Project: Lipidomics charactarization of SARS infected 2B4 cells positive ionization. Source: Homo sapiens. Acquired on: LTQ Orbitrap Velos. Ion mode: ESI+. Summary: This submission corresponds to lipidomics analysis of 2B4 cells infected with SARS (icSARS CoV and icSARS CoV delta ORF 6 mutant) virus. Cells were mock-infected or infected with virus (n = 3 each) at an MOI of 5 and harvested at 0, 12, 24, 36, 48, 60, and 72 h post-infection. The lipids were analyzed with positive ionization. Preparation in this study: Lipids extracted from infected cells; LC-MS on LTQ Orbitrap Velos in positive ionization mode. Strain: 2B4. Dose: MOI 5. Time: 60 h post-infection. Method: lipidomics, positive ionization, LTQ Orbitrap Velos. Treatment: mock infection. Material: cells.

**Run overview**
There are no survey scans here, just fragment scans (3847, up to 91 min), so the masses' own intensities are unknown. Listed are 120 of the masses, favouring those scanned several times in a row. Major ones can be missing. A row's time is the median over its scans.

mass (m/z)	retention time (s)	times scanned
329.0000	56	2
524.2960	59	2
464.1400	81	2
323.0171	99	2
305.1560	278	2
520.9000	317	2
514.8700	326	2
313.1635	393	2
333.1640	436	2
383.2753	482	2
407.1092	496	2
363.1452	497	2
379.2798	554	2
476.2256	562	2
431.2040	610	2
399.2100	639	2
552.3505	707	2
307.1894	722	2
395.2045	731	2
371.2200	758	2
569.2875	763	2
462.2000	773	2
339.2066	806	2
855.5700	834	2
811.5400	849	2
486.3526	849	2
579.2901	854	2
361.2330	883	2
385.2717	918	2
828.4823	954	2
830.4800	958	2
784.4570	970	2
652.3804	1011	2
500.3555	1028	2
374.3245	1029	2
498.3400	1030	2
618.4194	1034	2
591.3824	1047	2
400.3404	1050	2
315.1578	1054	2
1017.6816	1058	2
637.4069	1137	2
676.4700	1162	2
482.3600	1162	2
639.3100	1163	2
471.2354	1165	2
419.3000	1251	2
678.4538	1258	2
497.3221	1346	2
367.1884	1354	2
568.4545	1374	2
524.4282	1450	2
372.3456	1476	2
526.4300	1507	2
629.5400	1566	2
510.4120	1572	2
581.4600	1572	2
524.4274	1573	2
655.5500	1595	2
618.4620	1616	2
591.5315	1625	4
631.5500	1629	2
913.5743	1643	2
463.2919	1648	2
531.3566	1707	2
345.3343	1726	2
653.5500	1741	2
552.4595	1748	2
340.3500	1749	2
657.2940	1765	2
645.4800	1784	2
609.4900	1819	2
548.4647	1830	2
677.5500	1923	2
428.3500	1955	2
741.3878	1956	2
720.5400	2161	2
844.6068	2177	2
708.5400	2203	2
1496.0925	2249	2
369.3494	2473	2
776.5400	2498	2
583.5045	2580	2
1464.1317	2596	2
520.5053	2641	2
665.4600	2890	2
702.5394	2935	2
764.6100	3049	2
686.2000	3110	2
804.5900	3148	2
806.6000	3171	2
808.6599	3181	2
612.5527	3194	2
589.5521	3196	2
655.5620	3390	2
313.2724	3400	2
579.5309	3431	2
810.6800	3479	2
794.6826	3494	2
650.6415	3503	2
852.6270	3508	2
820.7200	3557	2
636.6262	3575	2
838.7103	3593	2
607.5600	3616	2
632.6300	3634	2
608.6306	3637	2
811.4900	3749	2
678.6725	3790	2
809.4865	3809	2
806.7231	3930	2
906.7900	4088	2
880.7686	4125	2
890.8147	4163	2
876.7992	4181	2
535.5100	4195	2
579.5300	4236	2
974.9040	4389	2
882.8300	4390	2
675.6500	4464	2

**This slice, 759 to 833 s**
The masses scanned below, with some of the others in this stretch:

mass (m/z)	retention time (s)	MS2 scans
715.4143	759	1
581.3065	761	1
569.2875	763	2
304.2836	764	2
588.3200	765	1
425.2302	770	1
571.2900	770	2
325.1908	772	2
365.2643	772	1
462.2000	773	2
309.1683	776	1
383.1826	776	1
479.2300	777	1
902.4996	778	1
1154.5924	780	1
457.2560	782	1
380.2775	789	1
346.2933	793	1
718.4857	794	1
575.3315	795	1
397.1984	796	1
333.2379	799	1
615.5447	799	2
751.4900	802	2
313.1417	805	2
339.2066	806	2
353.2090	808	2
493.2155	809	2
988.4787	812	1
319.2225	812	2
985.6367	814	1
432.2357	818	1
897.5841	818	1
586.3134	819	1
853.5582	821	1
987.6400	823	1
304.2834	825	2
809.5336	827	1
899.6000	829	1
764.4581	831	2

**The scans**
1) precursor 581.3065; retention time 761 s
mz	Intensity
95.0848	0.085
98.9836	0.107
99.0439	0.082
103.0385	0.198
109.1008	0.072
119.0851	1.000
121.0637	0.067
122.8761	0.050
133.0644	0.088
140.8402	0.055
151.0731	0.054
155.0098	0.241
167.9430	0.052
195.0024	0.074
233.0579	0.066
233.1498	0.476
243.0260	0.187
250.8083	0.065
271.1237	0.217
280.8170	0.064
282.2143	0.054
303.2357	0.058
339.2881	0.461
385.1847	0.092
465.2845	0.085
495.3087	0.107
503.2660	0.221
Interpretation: Mass differences fit C3H2O3 to 495.3087. Small ions: 119.0851 C9H11+, 109.1008 C8H13+, 103.0385 C4H7O3+, 99.0439 C5H7O2+, 95.0848 C7H11+.

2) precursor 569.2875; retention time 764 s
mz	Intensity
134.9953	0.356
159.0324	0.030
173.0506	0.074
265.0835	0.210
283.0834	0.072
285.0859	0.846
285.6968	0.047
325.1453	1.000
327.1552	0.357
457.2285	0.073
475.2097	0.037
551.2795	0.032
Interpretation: Ion formula probably C36H41O6+. A better scan would help confirm this. Much of the strong signal is not assigned to this ion.

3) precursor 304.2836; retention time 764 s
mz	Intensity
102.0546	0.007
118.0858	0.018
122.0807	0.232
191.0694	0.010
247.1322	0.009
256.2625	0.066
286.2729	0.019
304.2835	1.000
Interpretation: [M+H]+ of C17H37NO3; a weak lead is N,N-bis(2-hydroxyethyl)tridecan-1-amine oxide, CCCCCCCCCCCCC[N+]([O-])(CCO)CCO or something close to it. Confidence 0.69.
Annotated peaks:
  304.2835 = precursor
  286.2729 = C17H36NO2+
  256.2625 = C16H34NO+
  122.0807 = C4H12NO3+
  118.0858 = C5H12NO2+

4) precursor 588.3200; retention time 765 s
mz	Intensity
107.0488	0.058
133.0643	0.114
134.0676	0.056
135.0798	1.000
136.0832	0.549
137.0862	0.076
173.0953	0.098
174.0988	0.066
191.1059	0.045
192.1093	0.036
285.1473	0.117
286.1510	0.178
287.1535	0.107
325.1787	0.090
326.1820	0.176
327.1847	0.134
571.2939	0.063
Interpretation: Ion formula probably C36H44NO6+. The selected precursor is its M+2 isotope peak. Confidence 0.58.

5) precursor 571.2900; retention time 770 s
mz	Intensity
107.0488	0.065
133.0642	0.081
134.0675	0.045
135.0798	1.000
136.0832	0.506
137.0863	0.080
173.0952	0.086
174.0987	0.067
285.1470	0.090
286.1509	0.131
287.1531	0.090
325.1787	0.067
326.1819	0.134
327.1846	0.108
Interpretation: Small ions: 135.0798 C9H11O+, 107.0488 C7H7O+.

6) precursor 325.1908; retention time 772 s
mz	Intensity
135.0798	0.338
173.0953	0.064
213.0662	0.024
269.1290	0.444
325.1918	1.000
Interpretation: Mass differences fit C4H8 to 269.1290. Small ions: 135.0798 C9H11O+. Formula candidates: C18H30O3P+, score 0.28; C19H30ClO2+, score 0.13.

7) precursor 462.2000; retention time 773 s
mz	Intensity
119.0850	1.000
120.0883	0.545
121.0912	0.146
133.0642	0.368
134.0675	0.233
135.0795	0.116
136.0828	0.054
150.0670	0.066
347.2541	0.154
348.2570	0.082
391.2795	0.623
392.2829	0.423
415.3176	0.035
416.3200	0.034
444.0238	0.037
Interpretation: Ion formula probably C26H28N3O5+. A better scan would help confirm this. Confidence 0.78.
Annotated peaks:
  135.0795 = C9H11O+
  133.0642 = C9H9O+
  119.0850 = C9H11+

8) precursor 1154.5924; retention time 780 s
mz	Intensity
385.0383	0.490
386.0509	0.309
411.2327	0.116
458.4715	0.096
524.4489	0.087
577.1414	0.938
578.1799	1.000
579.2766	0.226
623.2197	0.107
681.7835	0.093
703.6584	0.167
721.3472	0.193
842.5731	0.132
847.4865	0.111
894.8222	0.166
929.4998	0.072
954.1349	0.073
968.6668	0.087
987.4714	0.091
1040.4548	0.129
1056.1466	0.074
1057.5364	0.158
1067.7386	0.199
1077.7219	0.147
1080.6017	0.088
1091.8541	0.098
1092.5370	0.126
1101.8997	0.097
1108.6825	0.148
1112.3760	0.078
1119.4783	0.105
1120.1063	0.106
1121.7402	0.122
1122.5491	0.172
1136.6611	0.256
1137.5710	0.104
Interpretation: Ion formula probably C72H84NO12+. Another ion of the same compound would help confirm this. Much of the strong signal is not assigned to this ion.

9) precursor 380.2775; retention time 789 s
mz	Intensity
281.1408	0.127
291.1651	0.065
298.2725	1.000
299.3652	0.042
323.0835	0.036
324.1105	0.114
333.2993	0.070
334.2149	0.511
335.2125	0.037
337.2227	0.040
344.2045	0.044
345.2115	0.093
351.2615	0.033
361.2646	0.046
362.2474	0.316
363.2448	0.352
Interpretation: Ion formula probably C22H38NO4+.

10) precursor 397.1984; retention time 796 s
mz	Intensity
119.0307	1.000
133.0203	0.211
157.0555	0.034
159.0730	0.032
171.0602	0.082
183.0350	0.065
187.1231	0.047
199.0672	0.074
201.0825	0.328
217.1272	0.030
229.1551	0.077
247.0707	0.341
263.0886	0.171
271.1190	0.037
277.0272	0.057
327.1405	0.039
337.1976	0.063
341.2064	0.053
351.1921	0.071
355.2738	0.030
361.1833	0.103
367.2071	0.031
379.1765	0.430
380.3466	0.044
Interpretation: Ion formula probably C24H29O5+. A better scan would help confirm this. Much of the strong signal is not assigned to this ion.

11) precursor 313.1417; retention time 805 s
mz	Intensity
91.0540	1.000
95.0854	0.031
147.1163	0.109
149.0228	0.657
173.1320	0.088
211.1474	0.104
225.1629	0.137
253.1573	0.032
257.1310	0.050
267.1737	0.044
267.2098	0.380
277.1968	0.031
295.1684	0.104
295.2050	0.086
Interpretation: [M+H]+ of C19H20O4; probably Benzyl butyl phthalate, CCCCOC(=O)c1ccccc1C(=O)OCc1ccccc1 or a near isomer. Confidence 0.72. Likely class: Benzene and substituted derivatives.
Annotated peaks:
  225.1629 = C17H21+
  211.1474 = C16H19+
  173.1320 = C13H17+
  149.0228 = C8H5O3+
  147.1163 = C11H15+
  91.0540 = C7H7+

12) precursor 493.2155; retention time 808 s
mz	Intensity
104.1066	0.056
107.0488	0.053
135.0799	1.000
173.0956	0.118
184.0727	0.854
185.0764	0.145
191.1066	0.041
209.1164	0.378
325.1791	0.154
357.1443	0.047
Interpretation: Small ions: 135.0799 C9H11O+, 107.0488 C7H7O+, 104.1066 C5H14NO+. Formula candidates: C24H33N2O9+, score 0.46.

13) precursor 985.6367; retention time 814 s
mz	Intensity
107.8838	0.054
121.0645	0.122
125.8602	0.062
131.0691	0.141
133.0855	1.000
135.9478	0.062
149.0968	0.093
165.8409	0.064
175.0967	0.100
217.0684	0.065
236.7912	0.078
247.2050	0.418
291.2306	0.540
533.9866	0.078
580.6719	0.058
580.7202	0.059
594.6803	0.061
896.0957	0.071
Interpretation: Small ions: 133.0855 C6H13O3+, 121.0645 C8H9O+. Commonly read as 133.0855 (polyethylene glycol unit), though other structures fit.

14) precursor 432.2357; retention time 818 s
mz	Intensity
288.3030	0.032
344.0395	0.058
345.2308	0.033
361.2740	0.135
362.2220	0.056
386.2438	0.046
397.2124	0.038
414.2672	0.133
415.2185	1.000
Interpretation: Ion formula probably C24H34NO6+. A better scan would help confirm this. Much of the strong signal is not assigned to this ion.

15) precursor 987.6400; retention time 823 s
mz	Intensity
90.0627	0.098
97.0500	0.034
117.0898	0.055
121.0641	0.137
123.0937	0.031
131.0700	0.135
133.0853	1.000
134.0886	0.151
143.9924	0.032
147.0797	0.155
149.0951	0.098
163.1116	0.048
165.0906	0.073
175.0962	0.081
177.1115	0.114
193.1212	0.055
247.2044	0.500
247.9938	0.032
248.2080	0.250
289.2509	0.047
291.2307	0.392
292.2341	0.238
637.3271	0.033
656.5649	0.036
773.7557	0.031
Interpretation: Small ions: 133.0853 C6H13O3+, 131.0700 C6H11O3+. Commonly read as 133.0853 (polyethylene glycol unit), though other structures fit.

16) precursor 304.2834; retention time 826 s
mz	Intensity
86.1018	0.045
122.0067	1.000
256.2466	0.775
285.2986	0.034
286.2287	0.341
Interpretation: Ion formula C17H38NO3+; adduct and structure open. A better scan would help confirm this. Much of the strong signal is not assigned to this ion.

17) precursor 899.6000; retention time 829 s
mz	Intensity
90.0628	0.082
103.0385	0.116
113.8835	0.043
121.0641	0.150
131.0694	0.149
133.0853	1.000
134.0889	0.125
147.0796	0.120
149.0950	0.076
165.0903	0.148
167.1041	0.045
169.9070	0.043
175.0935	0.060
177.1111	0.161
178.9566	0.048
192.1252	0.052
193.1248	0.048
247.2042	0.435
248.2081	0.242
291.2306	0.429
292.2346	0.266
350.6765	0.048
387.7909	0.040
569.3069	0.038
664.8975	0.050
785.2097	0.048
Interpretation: Small ions: 133.0853 C6H13O3+, 121.0641 C8H9O+, 103.0385 C4H7O3+. Commonly read as 133.0853 (polyethylene glycol unit), though other structures fit.

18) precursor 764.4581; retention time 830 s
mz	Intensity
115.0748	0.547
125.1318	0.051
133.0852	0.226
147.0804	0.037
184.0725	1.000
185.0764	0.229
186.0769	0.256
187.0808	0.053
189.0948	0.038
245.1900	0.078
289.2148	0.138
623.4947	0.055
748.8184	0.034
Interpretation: Small ions: 125.1318 C9H17+, 115.0748 C6H11O2+.

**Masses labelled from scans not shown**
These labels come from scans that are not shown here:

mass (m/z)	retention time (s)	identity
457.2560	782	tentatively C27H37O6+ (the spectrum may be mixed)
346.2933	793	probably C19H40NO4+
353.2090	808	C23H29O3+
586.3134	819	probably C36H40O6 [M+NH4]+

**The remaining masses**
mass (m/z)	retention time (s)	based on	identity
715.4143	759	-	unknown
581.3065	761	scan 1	unknown
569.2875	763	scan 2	tentatively C36H41O6+ (the spectrum may be mixed)
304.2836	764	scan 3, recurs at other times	tentatively N,N-bis(2-hydroxyethyl)tridecan-1-amine oxide or an isomer, C17H37NO3 [M+H]+, usually a lab contaminant (perhaps background, or a peak's tail)
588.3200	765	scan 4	perhaps an isotope peak of C36H44NO6+
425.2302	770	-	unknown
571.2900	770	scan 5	unknown
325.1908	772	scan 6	unknown
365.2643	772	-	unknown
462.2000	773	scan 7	tentatively C26H28N3O5+
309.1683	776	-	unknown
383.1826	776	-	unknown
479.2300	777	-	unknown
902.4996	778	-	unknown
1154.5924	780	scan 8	tentatively C72H84NO12+ (the spectrum may be mixed)
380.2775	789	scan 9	tentatively C22H38NO4+
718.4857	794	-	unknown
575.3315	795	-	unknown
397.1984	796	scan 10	tentatively C24H29O5+ (the spectrum may be mixed)
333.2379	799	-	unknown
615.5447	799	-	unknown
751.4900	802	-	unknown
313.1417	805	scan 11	likely Benzyl butyl phthalate or an isomer, C19H20O4 [M+H]+, usually a lab contaminant
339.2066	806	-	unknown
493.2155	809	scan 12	unknown
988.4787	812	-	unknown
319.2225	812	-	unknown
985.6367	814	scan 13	unknown
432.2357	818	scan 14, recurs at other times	tentatively C24H34NO6+ (the spectrum may be mixed) (perhaps background, or a peak's tail)
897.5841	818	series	probably a PEG-type polymer or detergent, in a series 44.026 Da apart in neutral mass
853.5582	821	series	probably a PEG-type polymer or detergent, in a series 44.026 Da apart in neutral mass
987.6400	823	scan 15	unknown
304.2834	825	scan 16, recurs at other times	probably C17H38NO3+ (the spectrum may be mixed) (perhaps background, or a peak's tail)
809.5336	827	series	probably a PEG-type polymer or detergent, in a series 44.026 Da apart in neutral mass
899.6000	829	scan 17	unknown
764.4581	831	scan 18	unknown